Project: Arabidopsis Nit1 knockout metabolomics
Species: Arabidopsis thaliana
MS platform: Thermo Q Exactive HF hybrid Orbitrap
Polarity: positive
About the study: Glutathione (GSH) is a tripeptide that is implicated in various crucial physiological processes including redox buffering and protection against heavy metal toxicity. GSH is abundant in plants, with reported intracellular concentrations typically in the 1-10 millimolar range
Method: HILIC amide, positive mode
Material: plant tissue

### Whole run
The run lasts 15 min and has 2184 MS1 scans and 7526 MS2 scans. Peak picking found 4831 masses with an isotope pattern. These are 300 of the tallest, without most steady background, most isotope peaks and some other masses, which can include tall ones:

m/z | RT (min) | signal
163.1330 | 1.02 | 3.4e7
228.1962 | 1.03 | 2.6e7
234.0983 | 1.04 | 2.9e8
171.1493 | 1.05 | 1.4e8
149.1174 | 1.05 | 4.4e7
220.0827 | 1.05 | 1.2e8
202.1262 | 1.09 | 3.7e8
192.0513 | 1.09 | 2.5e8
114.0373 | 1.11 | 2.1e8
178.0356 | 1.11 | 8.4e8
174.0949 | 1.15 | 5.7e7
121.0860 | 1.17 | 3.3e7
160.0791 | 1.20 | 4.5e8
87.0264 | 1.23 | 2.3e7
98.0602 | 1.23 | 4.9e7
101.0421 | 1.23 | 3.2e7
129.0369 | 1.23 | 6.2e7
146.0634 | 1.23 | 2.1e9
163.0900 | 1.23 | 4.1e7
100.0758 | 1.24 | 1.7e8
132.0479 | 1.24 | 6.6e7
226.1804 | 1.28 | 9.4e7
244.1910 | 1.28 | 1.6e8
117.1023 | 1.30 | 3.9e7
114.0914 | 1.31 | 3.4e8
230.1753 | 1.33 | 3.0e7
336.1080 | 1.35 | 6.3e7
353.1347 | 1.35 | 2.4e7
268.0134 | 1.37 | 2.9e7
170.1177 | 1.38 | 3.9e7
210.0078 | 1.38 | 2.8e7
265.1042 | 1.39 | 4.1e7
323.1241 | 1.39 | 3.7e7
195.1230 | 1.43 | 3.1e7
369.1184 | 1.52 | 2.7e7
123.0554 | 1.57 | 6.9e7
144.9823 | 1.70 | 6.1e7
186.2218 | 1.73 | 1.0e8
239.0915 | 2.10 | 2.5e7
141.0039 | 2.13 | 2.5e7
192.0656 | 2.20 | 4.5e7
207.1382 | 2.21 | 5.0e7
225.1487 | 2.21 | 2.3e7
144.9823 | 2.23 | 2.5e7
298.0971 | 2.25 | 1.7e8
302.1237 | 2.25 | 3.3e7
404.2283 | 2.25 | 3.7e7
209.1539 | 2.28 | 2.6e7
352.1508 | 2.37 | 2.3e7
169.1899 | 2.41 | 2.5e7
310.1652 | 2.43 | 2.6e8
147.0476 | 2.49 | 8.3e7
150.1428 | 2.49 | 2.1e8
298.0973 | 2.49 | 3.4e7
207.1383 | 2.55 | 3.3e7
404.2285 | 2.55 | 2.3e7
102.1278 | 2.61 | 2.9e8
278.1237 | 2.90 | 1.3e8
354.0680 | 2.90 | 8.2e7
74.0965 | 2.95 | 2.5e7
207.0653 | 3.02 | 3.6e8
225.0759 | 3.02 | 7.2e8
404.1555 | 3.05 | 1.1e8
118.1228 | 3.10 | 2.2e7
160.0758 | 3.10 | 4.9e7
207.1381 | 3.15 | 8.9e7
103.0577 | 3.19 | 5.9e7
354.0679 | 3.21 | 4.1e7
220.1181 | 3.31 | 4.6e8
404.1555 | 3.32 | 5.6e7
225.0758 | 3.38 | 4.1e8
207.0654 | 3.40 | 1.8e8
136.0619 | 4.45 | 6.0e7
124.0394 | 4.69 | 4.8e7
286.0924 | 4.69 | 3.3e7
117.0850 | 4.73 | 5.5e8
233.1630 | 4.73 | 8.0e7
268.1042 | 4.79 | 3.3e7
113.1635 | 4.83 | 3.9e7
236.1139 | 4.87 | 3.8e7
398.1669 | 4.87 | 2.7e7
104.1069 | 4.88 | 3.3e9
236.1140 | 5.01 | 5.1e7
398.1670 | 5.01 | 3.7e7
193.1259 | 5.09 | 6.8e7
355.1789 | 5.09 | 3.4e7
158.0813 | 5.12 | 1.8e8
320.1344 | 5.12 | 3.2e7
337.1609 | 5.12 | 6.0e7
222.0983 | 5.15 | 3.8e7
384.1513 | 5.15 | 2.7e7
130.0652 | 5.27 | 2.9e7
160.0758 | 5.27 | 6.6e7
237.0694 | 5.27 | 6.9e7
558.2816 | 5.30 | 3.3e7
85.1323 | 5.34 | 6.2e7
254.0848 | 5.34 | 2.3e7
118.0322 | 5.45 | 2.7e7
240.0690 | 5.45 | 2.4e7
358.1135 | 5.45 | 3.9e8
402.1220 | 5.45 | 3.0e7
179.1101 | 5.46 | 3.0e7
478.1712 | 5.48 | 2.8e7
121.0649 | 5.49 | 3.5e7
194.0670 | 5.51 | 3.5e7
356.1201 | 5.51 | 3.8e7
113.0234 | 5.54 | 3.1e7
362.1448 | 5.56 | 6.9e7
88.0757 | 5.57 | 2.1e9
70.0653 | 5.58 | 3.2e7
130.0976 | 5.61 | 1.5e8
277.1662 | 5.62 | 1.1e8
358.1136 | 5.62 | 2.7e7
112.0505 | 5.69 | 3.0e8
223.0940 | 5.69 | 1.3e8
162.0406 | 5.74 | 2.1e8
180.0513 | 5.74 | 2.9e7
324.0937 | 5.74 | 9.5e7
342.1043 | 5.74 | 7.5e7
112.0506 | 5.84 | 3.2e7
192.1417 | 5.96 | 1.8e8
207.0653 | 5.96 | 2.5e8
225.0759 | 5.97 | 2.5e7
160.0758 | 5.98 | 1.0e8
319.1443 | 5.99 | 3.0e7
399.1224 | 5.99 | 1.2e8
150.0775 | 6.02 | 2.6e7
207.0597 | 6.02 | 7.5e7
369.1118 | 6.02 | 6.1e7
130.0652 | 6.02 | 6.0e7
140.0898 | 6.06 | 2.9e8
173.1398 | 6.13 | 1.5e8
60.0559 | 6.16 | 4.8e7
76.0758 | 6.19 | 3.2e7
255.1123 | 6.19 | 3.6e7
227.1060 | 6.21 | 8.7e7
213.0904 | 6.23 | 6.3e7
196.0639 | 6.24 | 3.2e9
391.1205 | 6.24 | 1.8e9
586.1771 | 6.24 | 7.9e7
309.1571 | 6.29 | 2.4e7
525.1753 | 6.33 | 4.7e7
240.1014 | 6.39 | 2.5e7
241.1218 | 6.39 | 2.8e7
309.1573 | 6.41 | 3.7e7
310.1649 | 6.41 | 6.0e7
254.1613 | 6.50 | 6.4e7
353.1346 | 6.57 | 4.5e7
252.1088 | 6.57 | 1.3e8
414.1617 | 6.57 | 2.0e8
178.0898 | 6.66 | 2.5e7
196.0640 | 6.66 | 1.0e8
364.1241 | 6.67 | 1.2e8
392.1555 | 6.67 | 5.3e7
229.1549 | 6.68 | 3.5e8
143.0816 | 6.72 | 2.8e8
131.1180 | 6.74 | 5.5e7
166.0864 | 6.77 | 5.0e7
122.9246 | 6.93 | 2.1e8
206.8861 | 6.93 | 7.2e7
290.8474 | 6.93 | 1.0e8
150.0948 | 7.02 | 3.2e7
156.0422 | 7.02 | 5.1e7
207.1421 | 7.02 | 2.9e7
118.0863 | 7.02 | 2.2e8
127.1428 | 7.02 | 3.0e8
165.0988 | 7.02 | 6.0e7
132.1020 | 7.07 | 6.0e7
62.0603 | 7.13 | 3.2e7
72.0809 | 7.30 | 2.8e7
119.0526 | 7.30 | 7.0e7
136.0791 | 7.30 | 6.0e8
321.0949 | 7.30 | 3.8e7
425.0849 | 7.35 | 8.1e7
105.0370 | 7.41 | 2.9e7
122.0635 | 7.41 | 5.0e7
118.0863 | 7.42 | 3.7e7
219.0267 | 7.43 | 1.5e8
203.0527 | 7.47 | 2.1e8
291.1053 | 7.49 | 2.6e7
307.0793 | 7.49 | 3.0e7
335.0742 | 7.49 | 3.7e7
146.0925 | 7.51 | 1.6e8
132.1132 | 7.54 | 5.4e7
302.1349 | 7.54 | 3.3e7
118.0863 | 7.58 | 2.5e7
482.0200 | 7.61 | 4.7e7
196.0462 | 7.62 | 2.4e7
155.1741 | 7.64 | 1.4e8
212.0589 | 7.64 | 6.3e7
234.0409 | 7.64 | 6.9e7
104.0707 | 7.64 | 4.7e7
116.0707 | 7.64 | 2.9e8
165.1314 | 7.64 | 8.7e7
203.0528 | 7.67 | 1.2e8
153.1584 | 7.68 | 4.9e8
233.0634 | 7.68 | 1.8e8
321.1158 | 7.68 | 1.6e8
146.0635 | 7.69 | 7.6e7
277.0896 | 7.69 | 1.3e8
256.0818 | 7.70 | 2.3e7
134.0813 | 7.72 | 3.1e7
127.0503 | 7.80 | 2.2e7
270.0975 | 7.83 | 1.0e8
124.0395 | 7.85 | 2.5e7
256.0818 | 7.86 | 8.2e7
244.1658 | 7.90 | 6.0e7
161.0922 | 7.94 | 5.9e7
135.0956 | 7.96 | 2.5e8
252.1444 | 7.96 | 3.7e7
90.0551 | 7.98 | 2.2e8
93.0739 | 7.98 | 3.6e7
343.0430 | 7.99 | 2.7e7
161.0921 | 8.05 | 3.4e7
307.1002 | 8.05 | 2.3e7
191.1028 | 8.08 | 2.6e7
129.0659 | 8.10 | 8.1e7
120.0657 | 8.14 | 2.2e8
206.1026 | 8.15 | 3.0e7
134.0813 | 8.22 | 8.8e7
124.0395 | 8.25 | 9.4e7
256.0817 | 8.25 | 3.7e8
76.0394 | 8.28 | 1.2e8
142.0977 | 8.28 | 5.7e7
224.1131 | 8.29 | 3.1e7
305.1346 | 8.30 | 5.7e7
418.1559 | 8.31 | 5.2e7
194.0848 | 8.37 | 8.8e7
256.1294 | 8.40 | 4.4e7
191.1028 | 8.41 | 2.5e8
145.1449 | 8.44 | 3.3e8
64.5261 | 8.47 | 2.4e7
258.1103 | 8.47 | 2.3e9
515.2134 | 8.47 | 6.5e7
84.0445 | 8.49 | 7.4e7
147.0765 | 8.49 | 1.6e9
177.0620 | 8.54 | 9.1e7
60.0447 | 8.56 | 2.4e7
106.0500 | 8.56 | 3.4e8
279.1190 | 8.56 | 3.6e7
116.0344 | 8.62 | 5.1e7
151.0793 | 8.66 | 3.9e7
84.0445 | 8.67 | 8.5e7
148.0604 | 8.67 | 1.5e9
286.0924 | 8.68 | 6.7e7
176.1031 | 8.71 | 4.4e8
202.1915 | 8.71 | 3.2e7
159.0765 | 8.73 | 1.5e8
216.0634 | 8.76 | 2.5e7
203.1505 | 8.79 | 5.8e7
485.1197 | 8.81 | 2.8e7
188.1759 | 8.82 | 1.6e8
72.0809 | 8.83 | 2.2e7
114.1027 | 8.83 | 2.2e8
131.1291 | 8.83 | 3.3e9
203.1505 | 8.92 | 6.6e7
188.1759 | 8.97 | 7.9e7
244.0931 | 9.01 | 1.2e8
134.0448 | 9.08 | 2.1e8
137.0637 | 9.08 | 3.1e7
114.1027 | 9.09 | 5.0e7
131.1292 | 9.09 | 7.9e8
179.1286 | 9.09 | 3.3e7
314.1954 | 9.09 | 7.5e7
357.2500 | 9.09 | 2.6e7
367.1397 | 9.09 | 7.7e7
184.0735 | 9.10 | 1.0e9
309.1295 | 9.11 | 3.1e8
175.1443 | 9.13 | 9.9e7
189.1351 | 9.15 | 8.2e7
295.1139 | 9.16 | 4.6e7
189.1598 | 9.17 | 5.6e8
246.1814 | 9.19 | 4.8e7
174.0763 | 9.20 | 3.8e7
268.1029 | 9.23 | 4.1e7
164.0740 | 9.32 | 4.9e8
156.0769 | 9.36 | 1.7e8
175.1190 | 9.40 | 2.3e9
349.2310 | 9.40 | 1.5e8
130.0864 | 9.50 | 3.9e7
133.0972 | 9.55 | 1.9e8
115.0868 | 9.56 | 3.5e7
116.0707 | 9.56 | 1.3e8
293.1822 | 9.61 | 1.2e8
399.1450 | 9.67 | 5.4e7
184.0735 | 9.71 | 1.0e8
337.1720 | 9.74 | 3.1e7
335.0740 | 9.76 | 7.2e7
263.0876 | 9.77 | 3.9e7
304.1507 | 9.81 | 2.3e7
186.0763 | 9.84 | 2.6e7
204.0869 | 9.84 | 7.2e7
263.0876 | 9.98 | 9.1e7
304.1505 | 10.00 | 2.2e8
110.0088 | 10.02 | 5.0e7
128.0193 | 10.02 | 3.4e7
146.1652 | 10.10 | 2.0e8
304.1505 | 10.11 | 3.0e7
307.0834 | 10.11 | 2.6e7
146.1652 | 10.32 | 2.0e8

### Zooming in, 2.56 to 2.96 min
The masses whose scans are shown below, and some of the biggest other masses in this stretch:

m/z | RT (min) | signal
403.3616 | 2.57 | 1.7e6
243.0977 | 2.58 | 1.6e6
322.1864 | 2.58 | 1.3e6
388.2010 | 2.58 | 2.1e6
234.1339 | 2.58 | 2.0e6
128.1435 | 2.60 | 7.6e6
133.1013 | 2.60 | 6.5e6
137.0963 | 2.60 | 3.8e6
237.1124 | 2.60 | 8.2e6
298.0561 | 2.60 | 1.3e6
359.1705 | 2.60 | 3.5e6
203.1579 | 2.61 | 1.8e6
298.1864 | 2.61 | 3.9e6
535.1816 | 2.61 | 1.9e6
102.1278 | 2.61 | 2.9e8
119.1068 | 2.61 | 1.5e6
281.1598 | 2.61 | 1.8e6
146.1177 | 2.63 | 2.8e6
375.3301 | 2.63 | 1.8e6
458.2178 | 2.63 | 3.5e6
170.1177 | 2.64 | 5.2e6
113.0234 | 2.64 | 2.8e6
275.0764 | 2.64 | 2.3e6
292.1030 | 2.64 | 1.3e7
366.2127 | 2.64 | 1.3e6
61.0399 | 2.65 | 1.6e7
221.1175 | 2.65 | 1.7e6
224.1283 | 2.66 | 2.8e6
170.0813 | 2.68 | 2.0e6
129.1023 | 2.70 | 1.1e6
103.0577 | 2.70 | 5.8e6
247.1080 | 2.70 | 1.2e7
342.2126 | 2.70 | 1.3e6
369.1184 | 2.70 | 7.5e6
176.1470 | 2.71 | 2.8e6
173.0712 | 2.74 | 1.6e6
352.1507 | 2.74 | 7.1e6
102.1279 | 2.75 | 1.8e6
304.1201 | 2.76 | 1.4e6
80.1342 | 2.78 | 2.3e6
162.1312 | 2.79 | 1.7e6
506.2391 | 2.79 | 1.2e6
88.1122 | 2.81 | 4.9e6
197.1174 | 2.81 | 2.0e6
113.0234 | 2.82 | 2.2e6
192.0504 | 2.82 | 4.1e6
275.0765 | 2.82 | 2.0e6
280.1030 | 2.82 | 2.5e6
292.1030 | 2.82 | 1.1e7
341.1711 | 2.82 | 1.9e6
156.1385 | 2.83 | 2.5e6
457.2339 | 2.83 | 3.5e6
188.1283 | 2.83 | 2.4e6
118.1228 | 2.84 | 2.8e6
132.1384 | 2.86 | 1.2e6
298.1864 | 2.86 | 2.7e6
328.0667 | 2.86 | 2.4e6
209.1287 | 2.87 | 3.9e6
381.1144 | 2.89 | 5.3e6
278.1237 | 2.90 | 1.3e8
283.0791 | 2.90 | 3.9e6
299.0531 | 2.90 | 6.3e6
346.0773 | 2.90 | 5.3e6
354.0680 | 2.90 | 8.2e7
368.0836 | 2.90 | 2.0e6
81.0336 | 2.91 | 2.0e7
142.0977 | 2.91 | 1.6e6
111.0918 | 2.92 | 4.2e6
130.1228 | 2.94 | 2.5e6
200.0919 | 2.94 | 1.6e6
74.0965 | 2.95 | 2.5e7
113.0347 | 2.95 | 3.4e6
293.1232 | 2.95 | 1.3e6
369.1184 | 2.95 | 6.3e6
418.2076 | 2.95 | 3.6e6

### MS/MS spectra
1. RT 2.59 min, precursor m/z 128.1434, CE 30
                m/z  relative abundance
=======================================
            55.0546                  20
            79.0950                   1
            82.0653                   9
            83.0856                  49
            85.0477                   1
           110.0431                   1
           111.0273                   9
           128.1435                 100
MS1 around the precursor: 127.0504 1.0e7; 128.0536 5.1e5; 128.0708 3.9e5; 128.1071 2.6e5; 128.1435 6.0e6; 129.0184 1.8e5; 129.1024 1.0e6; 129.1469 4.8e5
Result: Composition C8H18N+; not identified further. Estimated probability 1.00. Class: Organonitrogen compounds.
Assigned peaks: 128.1435: C8H18N+ precursor; 83.0856: C6H11+ loss of C2H7N; 55.0546: C4H7+ loss of C4H11N

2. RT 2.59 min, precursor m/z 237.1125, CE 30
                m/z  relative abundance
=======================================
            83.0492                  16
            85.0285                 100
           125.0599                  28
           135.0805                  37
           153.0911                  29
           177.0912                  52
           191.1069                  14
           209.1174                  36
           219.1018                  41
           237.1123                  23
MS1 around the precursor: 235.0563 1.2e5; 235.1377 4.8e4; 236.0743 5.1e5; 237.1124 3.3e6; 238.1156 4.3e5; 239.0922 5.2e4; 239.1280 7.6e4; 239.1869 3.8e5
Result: Ion C13H17O4+, likely [M+H]+ of C13H16O4; structure open. Estimated probability 0.81.
Possible structures for C13H16O4 [M+H]+ (probability): CC1(C)CC(=O)C2=C(C1)OC1OC(=O)CC21C (0.08); CC1(C)CC(=O)C2=C(C1)OC1(C)OC(=O)CC21 (0.05); not listed (0.87)
Assigned peaks: 237.1123: C13H17O4+ precursor; 219.1018: C13H15O3+ loss of H2O; 209.1174: C12H17O3+ loss of CO; 191.1069: C12H15O2+ loss of CH2O2; 177.0912: C11H13O2+ loss of C2H4O2; 153.0911: C9H13O2+ loss of C4H4O2; 135.0805: C9H11O+; 125.0599: C7H9O2+; 85.0285: C4H5O2+; 83.0492: C5H7O+

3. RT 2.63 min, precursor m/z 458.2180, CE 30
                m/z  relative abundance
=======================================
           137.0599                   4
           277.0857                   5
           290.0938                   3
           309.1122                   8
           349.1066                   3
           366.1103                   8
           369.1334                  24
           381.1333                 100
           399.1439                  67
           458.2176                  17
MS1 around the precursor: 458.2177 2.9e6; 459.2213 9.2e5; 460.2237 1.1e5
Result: Ion C25H32NO7+, likely [M]+ of C25H32NO7; structure open. Estimated probability 0.75.
Possible structures for C25H32NO7 [M]+ (probability): COc1cc(C2Oc3c(OC)cc(C=CC(=O)OCC[N+](C)(C)C)cc3C2CO)ccc1O (in silico) (0.11); not listed (0.89)
Assigned peaks: 458.2176: C25H32NO7+ precursor; 399.1439: C22H23O7+ loss of C3H9N; 381.1333: C22H21O6+; 369.1334: C21H21O6+ loss of C4H11NO; 309.1122: C19H17O4+

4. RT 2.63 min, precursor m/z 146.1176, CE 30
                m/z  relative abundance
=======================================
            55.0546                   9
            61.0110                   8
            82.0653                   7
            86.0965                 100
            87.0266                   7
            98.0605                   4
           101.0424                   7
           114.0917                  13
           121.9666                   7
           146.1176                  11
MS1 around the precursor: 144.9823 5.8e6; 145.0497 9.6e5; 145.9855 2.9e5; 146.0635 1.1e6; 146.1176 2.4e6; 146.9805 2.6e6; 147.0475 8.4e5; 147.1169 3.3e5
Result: Composition C7H16NO2+; not identified further. Estimated probability 1.00. Class: Carboxylic acids and derivatives.
Assigned peaks: 146.1176: C7H16NO2+ precursor; 114.0917: C6H12NO+ loss of CH4O; 86.0965: C5H12N+ loss of C2H4O2; 82.0653: C5H8N+; 55.0546: C4H7+ loss of C3H9NO2

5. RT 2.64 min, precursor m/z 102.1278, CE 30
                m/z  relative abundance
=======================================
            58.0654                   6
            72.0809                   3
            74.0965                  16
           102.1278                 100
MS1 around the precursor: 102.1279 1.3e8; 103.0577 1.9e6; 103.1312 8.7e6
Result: Ion C6H16N+, likely [M+H]+ of C6H15N; structure open. Estimated probability 0.92. Class: Organonitrogen compounds.
Possible structures for C6H15N [M+H]+ (probability): Triethylamine, CCN(CC)CC (0.45); not listed (0.55)
Assigned peaks: 102.1278: C6H16N+ precursor; 74.0965: C4H12N+ loss of C2H4; 72.0809: C4H10N+ loss of C2H6; 58.0654: C3H8N+ loss of C3H8

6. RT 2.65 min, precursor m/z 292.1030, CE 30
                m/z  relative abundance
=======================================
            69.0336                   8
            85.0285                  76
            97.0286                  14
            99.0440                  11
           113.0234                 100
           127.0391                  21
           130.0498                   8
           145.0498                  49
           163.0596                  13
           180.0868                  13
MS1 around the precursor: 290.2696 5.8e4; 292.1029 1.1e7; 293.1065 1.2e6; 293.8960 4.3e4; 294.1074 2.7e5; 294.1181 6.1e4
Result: Composition C11H18NO8+; not identified further. Estimated probability 1.00. Class: Organooxygen compounds.
Assigned peaks: 180.0868: C6H14NO5+; 163.0596: C6H11O5+; 145.0498: C6H9O4+; 127.0391: C6H7O3+; 113.0234: C5H5O3+; 99.0440: C5H7O2+; 97.0286: C5H5O2+; 85.0285: C4H5O2+; 69.0336: C4H5O+

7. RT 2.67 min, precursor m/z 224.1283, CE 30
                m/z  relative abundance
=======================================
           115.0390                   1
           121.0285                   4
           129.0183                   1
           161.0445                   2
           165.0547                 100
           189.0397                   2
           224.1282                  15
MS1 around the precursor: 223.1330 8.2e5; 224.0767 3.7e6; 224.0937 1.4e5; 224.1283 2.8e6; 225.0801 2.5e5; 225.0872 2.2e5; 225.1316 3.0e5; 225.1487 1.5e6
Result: Ion C12H18NO3+, likely [M]+ of C12H18NO3; structure open. Estimated probability 0.88. Class: Benzene and substituted derivatives. The spectrum may be mixed.
Assigned peaks: 224.1282: C12H18NO3+ precursor; 165.0547: C9H9O3+ loss of C3H9N; 121.0285: C7H5O2+

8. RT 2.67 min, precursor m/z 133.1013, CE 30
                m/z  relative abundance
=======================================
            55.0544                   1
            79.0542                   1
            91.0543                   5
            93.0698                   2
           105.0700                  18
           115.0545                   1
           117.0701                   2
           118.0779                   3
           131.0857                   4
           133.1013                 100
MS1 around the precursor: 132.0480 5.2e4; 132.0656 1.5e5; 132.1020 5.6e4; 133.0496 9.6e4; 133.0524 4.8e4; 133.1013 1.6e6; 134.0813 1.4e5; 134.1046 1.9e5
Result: Composition C10H13+; not identified further. Estimated probability 1.00.
Assigned peaks: 133.1013: C10H13+ precursor; 118.0779: C9H10+•; 117.0701: C9H9+ loss of CH4; 105.0700: C8H9+ loss of C2H4; 93.0698: C7H9+ loss of C3H4; 91.0543: C7H7+ loss of C3H6; 79.0542: C6H7+ loss of C4H6

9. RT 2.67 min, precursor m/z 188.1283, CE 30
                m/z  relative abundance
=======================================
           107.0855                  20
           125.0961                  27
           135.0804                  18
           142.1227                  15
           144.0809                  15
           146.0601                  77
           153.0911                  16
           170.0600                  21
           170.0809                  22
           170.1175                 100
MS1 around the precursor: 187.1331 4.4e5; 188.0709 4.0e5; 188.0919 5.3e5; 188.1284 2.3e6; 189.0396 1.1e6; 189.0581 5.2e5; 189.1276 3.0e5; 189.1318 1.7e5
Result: Ion C9H18NO3+, likely [M+H]+ of C9H17NO3; structure open. Estimated probability 0.92.
Assigned peaks: 170.1175: C9H16NO2+ loss of H2O; 153.0911: C9H13O2+ loss of H2O + NH3; 142.1227: C8H16NO+ loss of CH2O2; 135.0804: C9H11O+ loss of 2 H2O + NH3; 125.0961: C8H13O+ loss of CH5NO2; 107.0855: C8H11+

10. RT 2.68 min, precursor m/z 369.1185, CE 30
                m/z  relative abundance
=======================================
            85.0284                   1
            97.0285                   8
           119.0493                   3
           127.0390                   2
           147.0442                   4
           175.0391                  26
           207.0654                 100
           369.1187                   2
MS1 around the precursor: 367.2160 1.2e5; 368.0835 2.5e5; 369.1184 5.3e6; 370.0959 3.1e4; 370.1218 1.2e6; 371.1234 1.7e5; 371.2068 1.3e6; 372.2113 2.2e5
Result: Composition C17H21O9+; not identified further. Estimated probability 1.00. Class: Cinnamic acids and derivatives.
Assigned peaks: 369.1187: C17H21O9+ precursor; 207.0654: C11H11O4+; 175.0391: C10H7O3+; 147.0442: C9H7O2+; 97.0285: C5H5O2+

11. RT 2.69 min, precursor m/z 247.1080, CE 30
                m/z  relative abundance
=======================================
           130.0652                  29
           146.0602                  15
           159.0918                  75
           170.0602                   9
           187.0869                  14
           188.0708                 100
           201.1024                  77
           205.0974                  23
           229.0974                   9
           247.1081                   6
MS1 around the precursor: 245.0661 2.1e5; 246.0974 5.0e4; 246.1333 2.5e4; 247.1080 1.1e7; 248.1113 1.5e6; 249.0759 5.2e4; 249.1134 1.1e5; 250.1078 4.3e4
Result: [M+H]+, C13H14N2O3, CC(O)=NC(Cc1c[nH]c2ccccc12)C(=O)O, N-Acetyltryptophan [level 2]. Class: Carboxylic acids and derivatives.
Assigned peaks: 247.1081: C13H15N2O3+ precursor; 229.0974: C13H13N2O2+ loss of H2O; 205.0974: C11H13N2O2+ loss of C2H2O; 201.1024: C12H13N2O+ loss of CH2O2; 188.0708: C11H10NO2+ from *C(Cc1c[nH]c2ccccc12)C(=O)O; 187.0869: C11H11N2O+ loss of C2H4O2; 170.0602: C11H8NO+ loss of C2H7NO2; 159.0918: C10H11N2+ tryptophan immonium; 146.0602: C9H8NO+; 130.0652: C9H8N+ indolylmethyl (quinolinium)

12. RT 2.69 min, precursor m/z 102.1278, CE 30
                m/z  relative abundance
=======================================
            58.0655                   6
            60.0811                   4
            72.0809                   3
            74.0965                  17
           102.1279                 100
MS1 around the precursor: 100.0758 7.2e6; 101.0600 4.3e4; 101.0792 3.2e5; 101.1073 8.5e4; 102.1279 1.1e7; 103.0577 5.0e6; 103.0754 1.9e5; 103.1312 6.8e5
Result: Ion C6H16N+, likely [M+H]+ of C6H15N; structure open. Estimated probability 0.91. Class: Organonitrogen compounds.
Possible structures for C6H15N [M+H]+ (probability): Triethylamine, CCN(CC)CC (0.45); not listed (0.55)
Assigned peaks: 102.1279: C6H16N+ precursor; 74.0965: C4H12N+ loss of C2H4; 72.0809: C4H10N+ loss of C2H6; 60.0811: C3H10N+ loss of C3H6; 58.0655: C3H8N+ loss of C3H8

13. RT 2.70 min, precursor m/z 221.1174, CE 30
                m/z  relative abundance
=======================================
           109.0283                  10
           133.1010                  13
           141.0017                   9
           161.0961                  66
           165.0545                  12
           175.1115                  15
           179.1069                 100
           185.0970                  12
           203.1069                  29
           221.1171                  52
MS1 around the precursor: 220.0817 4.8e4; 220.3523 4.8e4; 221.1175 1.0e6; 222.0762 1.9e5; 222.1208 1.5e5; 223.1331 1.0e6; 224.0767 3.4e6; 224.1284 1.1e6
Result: Composition C13H17O3+; not identified further. Estimated probability 1.00.
Assigned peaks: 221.1171: C13H17O3+ precursor; 203.1069: C13H15O2+ loss of H2O; 185.0970: C13H13O+ loss of 2 H2O; 179.1069: C11H15O2+ loss of C2H2O; 175.1115: C12H15O+ loss of CH2O2; 165.0545: C9H9O3+ loss of C4H8; 161.0961: C11H13O+ loss of C2H4O2; 133.1010: C10H13+ loss of C3H4O3; 109.0283: C6H5O2+

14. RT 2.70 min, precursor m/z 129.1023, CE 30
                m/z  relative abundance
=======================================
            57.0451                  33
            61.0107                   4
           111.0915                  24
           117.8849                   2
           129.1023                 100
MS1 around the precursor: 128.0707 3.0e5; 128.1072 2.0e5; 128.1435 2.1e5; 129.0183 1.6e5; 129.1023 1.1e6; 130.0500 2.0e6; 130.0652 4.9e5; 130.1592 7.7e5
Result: Composition C6H13N2O+; not identified further. Estimated probability 0.99.
Assigned peaks: 129.1023: C6H13N2O+ precursor; 111.0915: C6H11N2+ loss of H2O; 57.0451: C2H5N2+ loss of C4H8O

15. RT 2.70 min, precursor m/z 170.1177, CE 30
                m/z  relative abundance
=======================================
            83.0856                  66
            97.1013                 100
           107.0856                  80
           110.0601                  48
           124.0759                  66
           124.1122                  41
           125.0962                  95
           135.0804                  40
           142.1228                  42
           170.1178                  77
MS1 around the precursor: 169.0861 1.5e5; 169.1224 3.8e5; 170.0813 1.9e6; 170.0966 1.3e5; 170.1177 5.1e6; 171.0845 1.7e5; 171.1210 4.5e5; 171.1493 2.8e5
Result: Composition C9H16NO2+; not identified further. Estimated probability 1.00.
Assigned peaks: 170.1178: C9H16NO2+ precursor; 142.1228: C8H16NO+ loss of CO; 135.0804: C9H11O+ loss of H2O + NH3; 125.0962: C8H13O+ loss of CH3NO; 124.1122: C8H14N+ loss of CH2O2; 124.0759: C7H10NO+ loss of C2H6O; 110.0601: C6H8NO+ loss of C3H8O; 107.0856: C8H11+ loss of CH5NO2; 97.1013: C7H13+ loss of C2H3NO2; 83.0856: C6H11+ loss of C3H5NO2

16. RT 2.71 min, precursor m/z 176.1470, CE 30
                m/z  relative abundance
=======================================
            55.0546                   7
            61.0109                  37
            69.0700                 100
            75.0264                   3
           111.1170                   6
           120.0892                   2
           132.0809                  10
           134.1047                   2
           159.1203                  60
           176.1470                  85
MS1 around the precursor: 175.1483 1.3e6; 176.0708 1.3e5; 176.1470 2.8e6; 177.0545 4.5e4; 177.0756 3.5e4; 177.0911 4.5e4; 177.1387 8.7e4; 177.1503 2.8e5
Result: Composition C9H22NS+; not identified further. Estimated probability 1.00.
Assigned peaks: 176.1470: C9H22NS+ precursor; 159.1203: C9H19S+ loss of NH3; 111.1170: C8H15+; 69.0700: C5H9+; 61.0109: C2H5S+; 55.0546: C4H7+

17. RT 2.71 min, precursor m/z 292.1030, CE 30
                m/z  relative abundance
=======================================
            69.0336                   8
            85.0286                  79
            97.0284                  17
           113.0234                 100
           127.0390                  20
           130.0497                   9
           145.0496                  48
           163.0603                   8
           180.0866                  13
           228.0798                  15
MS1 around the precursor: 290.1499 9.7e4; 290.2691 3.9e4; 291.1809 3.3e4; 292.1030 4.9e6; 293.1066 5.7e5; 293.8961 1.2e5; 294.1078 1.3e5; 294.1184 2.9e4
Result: Composition C11H18NO8+; not identified further. Estimated probability 1.00. Class: Organooxygen compounds.
Assigned peaks: 180.0866: C6H14NO5+; 163.0603: C6H11O5+; 145.0496: C6H9O4+; 127.0390: C6H7O3+; 113.0234: C5H5O3+; 97.0284: C5H5O2+; 85.0286: C4H5O2+; 69.0336: C4H5O+

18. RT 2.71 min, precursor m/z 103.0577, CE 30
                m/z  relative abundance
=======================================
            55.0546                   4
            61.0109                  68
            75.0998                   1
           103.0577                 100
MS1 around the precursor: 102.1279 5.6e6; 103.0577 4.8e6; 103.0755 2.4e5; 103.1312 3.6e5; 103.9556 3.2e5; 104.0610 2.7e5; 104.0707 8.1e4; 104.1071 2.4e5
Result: Composition C5H11S+; not identified further. Estimated probability 1.00.
Possible structures for C5H12OS [M+H-H2O]+ (probability): 4-methylsulanylbutan-2-ol, CSCCC(C)O (0.21); 4-(Methylthio)butanol, CSCCCCO (0.07); not listed (0.72)
Assigned peaks: 103.0577: C5H11S+ precursor; 61.0109: C2H5S+ loss of C3H6; 55.0546: C4H7+ loss of CH4S

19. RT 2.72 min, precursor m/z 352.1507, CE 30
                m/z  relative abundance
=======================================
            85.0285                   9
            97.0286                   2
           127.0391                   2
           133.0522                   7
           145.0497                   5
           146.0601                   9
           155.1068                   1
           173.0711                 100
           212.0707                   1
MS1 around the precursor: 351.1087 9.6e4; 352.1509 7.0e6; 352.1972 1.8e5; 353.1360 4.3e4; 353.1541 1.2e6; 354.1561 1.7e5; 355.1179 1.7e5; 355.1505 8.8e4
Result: Ion C16H22N3O6+, likely [M+NH4]+ of C16H18N2O6; structure open. Estimated probability 0.99.
Possible structures for C16H18N2O6 [M+NH4]+ (probability): Cappariloside A, N#CCc1c[nH]c2cccc(OC3OC(CO)C(O)C(O)C3O)c12 (0.23); N#CCc1c[nH]c2cc(OC3OC(CO)C(O)C(O)C3O)ccc12 (0.08); not listed (0.69)
Assigned peaks: 173.0711: C10H9N2O+; 146.0601: C9H8NO+; 145.0497: C6H9O4+; 85.0285: C4H5O2+

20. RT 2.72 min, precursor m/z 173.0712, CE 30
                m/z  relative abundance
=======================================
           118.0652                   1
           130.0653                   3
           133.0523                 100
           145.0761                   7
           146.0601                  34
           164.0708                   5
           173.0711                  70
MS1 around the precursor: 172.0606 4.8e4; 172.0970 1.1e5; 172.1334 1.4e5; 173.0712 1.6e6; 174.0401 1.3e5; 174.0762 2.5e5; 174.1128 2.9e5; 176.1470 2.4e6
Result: Elutes with scan 19, whose fragments include this mass, so it may be a piece formed before the scan. Going by this scan only: Composition C10H9N2O+; not identified further. Estimated probability 1.00. Class: Indoles and derivatives.
Assigned peaks: 173.0711: C10H9N2O+ precursor; 146.0601: C9H8NO+ loss of HCN; 145.0761: C9H9N2+ loss of CO; 133.0523: C8H7NO+•

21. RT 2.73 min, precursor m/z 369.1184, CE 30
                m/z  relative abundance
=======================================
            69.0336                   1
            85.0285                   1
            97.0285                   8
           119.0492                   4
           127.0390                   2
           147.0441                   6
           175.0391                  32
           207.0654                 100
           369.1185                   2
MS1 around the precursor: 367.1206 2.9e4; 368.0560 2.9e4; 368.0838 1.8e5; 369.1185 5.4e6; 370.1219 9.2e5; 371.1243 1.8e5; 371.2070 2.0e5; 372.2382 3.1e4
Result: Composition C17H21O9+; not identified further. Estimated probability 1.00. Class: Cinnamic acids and derivatives.
Assigned peaks: 369.1185: C17H21O9+ precursor; 207.0654: C11H11O4+; 175.0391: C10H7O3+; 147.0441: C9H7O2+; 97.0285: C5H5O2+

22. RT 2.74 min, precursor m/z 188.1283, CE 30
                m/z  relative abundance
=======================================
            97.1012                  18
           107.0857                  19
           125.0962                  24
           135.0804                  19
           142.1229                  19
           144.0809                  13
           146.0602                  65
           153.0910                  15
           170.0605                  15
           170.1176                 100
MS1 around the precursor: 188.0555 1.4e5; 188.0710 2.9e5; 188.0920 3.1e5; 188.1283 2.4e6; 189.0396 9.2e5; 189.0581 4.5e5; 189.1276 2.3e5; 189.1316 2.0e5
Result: Ion C9H18NO3+, likely [M+H]+ of C9H17NO3; structure open. Estimated probability 0.92.
Assigned peaks: 170.1176: C9H16NO2+ loss of H2O; 153.0910: C9H13O2+ loss of H2O + NH3; 142.1229: C8H16NO+ loss of CH2O2; 135.0804: C9H11O+ loss of 2 H2O + NH3; 125.0962: C8H13O+ loss of CH5NO2; 107.0857: C8H11+; 97.1012: C7H13+ loss of C2H5NO3

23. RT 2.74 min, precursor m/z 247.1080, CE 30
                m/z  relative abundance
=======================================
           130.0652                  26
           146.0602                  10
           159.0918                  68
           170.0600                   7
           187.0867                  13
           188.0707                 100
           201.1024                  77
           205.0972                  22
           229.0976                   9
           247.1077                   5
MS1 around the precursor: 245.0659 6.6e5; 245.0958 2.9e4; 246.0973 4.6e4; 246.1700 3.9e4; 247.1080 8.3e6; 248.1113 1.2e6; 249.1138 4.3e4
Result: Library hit: N-Acetyltryptophan; C13H14N2O3; [M+H]+; CC(O)=NC(Cc1c[nH]c2ccccc12)C(=O)O. No standard was run, so an isomer is possible. Compound class: Carboxylic acids and derivatives.
Assigned peaks: 247.1077: C13H15N2O3+ precursor; 229.0976: C13H13N2O2+ loss of H2O; 205.0972: C11H13N2O2+ loss of C2H2O; 201.1024: C12H13N2O+ loss of CH2O2; 188.0707: C11H10NO2+ from *C(Cc1c[nH]c2ccccc12)C(=O)O; 187.0867: C11H11N2O+ loss of C2H4O2; 170.0600: C11H8NO+ loss of C2H7NO2; 159.0918: C10H11N2+ tryptophan immonium; 146.0602: C9H8NO+; 130.0652: C9H8N+ indolylmethyl (quinolinium)

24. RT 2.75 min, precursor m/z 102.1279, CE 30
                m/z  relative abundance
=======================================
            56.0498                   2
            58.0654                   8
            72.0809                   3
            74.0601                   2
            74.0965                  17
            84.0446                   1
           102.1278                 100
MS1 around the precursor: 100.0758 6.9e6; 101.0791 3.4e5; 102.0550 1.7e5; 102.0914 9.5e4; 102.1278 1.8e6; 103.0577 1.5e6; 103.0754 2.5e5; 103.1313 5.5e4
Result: Ion C6H16N+, likely [M+H]+ of C6H15N; structure open. Estimated probability 0.92. Class: Organonitrogen compounds.
Possible structures for C6H15N [M+H]+ (probability): Triethylamine, CCN(CC)CC (0.45); not listed (0.55)
Assigned peaks: 102.1278: C6H16N+ precursor; 74.0965: C4H12N+ loss of C2H4; 72.0809: C4H10N+ loss of C2H6; 58.0654: C3H8N+ loss of C3H8

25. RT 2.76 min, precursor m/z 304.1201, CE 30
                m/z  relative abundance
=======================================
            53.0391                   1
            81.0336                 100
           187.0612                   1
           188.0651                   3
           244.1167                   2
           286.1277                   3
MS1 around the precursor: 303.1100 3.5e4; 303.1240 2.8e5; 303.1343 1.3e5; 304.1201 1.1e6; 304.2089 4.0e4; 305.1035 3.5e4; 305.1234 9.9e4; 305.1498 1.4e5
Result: Best ion formula, uncertain: C13H20NO7+. The selected precursor is its M+2 isotope peak. Estimated probability 0.54.

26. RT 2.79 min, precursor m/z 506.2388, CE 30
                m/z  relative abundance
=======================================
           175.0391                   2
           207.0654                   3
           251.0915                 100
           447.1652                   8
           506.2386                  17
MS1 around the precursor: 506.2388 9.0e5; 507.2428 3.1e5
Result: Best ion formula, uncertain: C26H36NO9+. Estimated probability 0.53.
Assigned peaks: 506.2386: C26H36NO9+ precursor; 447.1652: C23H27O9+ loss of C3H9N; 251.0915: C13H15O5+

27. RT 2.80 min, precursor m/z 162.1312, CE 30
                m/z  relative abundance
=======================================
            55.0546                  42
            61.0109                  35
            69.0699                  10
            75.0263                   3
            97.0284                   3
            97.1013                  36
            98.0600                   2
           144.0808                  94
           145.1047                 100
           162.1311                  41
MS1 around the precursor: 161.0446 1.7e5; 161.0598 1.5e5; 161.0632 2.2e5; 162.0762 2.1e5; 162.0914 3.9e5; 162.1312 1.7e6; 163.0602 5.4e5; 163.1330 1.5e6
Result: Neutral losses: NH3 to 145.1047.

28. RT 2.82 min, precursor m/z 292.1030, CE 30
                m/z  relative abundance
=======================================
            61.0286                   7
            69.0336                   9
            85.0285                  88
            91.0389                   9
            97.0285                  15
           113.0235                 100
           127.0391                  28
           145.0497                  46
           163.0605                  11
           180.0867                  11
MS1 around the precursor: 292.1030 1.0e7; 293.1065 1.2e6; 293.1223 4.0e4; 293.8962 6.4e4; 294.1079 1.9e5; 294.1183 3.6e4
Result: Composition C11H18NO8+; not identified further. Estimated probability 1.00. Class: Organooxygen compounds.
Assigned peaks: 180.0867: C6H14NO5+; 163.0605: C6H11O5+; 145.0497: C6H9O4+; 127.0391: C6H7O3+; 113.0235: C5H5O3+; 97.0285: C5H5O2+; 91.0389: C3H7O3+; 85.0285: C4H5O2+; 69.0336: C4H5O+; 61.0286: C2H5O2+

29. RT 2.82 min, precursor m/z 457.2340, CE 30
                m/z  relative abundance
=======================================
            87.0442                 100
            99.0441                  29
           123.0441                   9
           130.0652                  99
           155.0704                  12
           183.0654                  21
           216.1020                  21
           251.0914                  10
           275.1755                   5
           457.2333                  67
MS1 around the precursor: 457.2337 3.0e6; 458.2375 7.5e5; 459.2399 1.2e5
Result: Best ion formula, uncertain: C25H33N2O6+. Estimated probability 0.51.
Assigned peaks: 457.2333: C25H33N2O6+ precursor; 275.1755: C16H23N2O2+; 251.0914: C13H15O5+; 216.1020: C13H14NO2+; 183.0654: C9H11O4+; 155.0704: C8H11O3+; 130.0652: C9H8N+; 123.0441: C7H7O2+; 99.0441: C5H7O2+; 87.0442: C4H7O2+

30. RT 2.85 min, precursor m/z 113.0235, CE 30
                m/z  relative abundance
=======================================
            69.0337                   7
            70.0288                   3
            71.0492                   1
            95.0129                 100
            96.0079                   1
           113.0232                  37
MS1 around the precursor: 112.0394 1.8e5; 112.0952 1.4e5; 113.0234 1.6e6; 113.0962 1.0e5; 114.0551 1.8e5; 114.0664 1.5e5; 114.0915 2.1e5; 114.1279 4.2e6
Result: Appears at about the same time as scan 28, whose fragments include this mass, so it may be a piece formed before the scan. From this scan alone: Composition C5H5O3+; not identified further. Estimated probability 0.99. Class: Furans.
Assigned peaks: 113.0232: C5H5O3+ precursor; 95.0129: C5H3O2+ loss of H2O; 69.0337: C4H5O+ loss of CO2

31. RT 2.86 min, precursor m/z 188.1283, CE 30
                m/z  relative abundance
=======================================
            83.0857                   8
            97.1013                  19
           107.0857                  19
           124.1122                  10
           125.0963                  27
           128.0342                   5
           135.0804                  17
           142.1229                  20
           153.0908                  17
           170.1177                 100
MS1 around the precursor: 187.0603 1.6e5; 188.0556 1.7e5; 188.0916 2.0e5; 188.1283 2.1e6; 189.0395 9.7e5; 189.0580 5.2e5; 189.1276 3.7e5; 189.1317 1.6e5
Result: Ion C9H18NO3+, likely [M+H]+ of C9H17NO3; structure open. Estimated probability 0.97. Class: Fatty Acyls.
Possible structures for C9H17NO3 [M+H]+ (probability): 9-amino-9-oxononanoic acid, NC(=O)CCCCCCCC(=O)O (0.35); 8-amino-7-oxononanoic acid, CC(N)C(=O)CCCCCC(=O)O (0.07); 8-amino-2-methyl-8-oxooctanoic acid, CC(CCCCCC(N)=O)C(=O)O (0.05); not listed (0.53)
Assigned peaks: 170.1177: C9H16NO2+ loss of H2O; 153.0908: C9H13O2+ loss of H2O + NH3; 142.1229: C8H16NO+ loss of CH2O2; 135.0804: C9H11O+ loss of 2 H2O + NH3; 125.0963: C8H13O+ loss of CH5NO2; 124.1122: C8H14N+ loss of CH2O2 + H2O; 107.0857: C8H11+; 97.1013: C7H13+ loss of C2H5NO3; 83.0857: C6H11+

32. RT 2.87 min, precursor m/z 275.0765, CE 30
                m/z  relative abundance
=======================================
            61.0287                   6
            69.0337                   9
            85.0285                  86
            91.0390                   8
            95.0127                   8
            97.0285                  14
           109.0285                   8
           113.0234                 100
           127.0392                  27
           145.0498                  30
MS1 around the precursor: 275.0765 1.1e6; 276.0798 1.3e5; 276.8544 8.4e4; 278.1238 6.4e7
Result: Ion C11H15O8+, likely [M+H]+ of C11H14O8; structure open. Estimated probability 0.91. Class: Organooxygen compounds.
Possible structures for C11H14O8 [M+H]+ (probability): Erigeroside, O=c1ccocc1OC1OC(CO)C(O)C(O)C1O (0.22); O=C(OC1OC(CO)C(O)C(O)C1O)c1ccco1 (in silico) (0.13); not listed (0.65)
Assigned peaks: 145.0498: C6H9O4+; 127.0392: C6H7O3+; 113.0234: C5H5O3+; 109.0285: C6H5O2+; 97.0285: C5H5O2+; 95.0127: C5H3O2+; 91.0390: C3H7O3+; 85.0285: C4H5O2+; 69.0337: C4H5O+; 61.0287: C2H5O2+

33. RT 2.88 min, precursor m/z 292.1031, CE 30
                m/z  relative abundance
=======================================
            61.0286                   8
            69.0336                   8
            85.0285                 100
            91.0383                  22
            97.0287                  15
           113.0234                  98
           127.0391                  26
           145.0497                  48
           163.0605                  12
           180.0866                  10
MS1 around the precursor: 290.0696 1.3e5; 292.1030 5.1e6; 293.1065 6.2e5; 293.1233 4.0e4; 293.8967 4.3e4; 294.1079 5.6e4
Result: Appears at about the same time as scan 32, and together they fit one molecule, C11H14O8, as [M+H]+ there and [M+NH4]+ here. So this ion is probably C11H18NO8+.
Assigned peaks: 180.0866: C6H14NO5+; 163.0605: C6H11O5+; 145.0497: C6H9O4+; 127.0391: C6H7O3+; 113.0234: C5H5O3+; 97.0287: C5H5O2+; 91.0383: C3H7O3+; 85.0285: C4H5O2+; 69.0336: C4H5O+; 61.0286: C2H5O2+

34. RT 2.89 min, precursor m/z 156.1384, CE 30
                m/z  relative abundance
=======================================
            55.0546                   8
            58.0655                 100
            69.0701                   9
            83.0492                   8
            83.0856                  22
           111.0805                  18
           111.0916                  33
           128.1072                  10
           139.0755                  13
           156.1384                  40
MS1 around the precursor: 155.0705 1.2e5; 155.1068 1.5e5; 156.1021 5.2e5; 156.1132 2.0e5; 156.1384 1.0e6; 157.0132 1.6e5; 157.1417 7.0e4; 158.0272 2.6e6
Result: Composition C9H18NO+; not identified further. Estimated probability 0.99.
Possible structures for C9H17NO [M+H]+ (probability): Triacetonamine, CC1(C)CC(=O)CC(C)(C)N1 (0.16); not listed (0.84)
Assigned peaks: 156.1384: C9H18NO+ precursor; 128.1072: C7H14NO+ loss of C2H4; 111.0805: C7H11O+ loss of C2H7N; 83.0856: C6H11+ loss of C3H7NO; 83.0492: C5H7O+ loss of C4H11N; 69.0701: C5H9+ loss of C4H9NO; 58.0655: C3H8N+ loss of C6H10O; 55.0546: C4H7+

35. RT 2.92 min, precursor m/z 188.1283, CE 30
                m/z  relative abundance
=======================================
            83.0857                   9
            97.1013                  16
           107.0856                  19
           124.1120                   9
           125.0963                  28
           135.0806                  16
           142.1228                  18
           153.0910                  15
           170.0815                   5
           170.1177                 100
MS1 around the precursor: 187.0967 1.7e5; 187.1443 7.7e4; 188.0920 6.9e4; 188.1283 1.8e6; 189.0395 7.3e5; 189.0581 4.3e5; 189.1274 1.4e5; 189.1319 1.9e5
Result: Ion C9H18NO3+, likely [M+H]+ of C9H17NO3; structure open. Estimated probability 0.97. Class: Fatty Acyls.
Possible structures for C9H17NO3 [M+H]+ (probability): 9-amino-9-oxononanoic acid, NC(=O)CCCCCCCC(=O)O (0.35); 8-amino-7-oxononanoic acid, CC(N)C(=O)CCCCCC(=O)O (0.07); 8-amino-2-methyl-8-oxooctanoic acid, CC(CCCCCC(N)=O)C(=O)O (0.05); not listed (0.53)
Assigned peaks: 170.1177: C9H16NO2+ loss of H2O; 153.0910: C9H13O2+ loss of H2O + NH3; 142.1228: C8H16NO+ loss of CH2O2; 135.0806: C9H11O+ loss of 2 H2O + NH3; 125.0963: C8H13O+ loss of CH5NO2; 124.1120: C8H14N+ loss of CH2O2 + H2O; 107.0856: C8H11+; 97.1013: C7H13+ loss of C2H5NO3; 83.0857: C6H11+

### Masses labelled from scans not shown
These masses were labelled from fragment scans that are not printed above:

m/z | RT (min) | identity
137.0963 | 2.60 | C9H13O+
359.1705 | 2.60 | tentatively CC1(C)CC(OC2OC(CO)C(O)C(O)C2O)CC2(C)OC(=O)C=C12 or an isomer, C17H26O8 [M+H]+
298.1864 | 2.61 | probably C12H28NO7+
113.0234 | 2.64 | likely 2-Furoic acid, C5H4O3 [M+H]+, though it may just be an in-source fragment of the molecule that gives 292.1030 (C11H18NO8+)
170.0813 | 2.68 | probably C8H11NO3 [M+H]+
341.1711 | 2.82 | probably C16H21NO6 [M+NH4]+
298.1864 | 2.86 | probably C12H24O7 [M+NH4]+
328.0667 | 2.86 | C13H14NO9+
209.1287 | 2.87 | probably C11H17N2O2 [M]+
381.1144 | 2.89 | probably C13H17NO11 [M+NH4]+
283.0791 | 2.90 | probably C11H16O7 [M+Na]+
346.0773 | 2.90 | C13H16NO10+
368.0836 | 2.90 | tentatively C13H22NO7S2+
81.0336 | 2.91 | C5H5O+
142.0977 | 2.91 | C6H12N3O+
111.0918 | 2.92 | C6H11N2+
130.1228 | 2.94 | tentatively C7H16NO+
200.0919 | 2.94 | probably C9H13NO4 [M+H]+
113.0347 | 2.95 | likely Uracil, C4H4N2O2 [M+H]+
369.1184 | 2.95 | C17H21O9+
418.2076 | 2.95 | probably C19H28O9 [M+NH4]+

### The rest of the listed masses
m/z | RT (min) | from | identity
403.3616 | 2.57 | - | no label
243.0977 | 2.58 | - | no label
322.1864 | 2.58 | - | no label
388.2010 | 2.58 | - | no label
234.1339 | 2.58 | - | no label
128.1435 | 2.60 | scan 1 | C8H18N+
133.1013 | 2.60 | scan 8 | C10H13+
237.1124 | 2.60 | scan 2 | probably C13H16O4 [M+H]+
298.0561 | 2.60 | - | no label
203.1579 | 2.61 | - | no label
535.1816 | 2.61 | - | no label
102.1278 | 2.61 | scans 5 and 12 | probably C6H15N [M+H]+
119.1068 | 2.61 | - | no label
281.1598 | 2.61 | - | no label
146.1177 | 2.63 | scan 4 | C7H16NO2+
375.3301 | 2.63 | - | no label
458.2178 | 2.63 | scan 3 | probably C25H32NO7 [M]+
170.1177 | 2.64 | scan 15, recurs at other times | C9H16NO2+ (perhaps background, or a peak's tail)
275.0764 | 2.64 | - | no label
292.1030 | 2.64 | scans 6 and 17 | C11H18NO8+
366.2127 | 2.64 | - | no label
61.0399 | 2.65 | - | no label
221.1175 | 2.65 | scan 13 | C13H17O3+
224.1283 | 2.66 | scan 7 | probably C12H18NO3 [M]+ (the spectrum may be mixed)
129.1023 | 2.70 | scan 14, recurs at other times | C6H13N2O+ (perhaps background, or a peak's tail)
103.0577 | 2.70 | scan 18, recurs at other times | C5H11S+ (perhaps background, or a peak's tail)
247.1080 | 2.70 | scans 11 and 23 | putatively N-Acetyltryptophan, C13H14N2O3 [M+H]+
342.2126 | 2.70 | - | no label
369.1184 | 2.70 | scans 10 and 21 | C17H21O9+
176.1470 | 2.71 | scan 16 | C9H22NS+
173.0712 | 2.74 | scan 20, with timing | C10H9N2O+, probably an in-source fragment of the molecule that gives 352.1507 (C16H18N2O6)
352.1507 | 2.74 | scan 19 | probably C16H18N2O6 [M+NH4]+
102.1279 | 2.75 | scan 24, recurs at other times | probably C6H15N [M+H]+ (perhaps background, or a peak's tail)
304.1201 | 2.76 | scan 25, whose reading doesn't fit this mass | no label
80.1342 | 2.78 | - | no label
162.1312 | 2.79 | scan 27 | no label
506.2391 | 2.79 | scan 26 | tentatively C26H36NO9+
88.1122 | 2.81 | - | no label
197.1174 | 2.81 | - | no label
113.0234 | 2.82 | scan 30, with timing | C5H5O3+, probably an in-source fragment of the molecule that gives 275.0765 (C11H14O8)
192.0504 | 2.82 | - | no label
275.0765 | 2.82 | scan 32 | probably C11H14O8 [M+H]+
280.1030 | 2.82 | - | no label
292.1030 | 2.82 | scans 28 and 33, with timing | probably [M+NH4]+ of the molecule that gives 275.0765 (C11H14O8)
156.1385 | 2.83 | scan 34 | C9H18NO+
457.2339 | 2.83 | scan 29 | tentatively C25H33N2O6+
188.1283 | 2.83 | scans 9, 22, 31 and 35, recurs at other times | probably C9H17NO3 [M+H]+ (perhaps background, or a peak's tail)
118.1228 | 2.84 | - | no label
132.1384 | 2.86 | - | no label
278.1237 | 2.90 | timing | probably [M+NH4]+ of the molecule that gives 283.0791 (C11H16O7)
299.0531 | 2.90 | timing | probably [M+K]+ of the molecule that gives 283.0791 (C11H16O7)
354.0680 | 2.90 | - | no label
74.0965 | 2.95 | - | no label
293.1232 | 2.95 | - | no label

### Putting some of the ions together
- At 2.74 min, 2 masses probably come from one molecule, C16H18N2O6: 352.1507 [M+NH4]+ and 173.0712 fragment.
- At 2.82 min, 3 masses probably come from one molecule, C11H14O8: 275.0765 [M+H]+, 292.1030 [M+NH4]+ and 113.0234 fragment.
- At 2.90 min, 3 masses probably come from one molecule, C11H16O7: 283.0791 [M+Na]+, 278.1237 [M+NH4]+ and 299.0531 [M+K]+.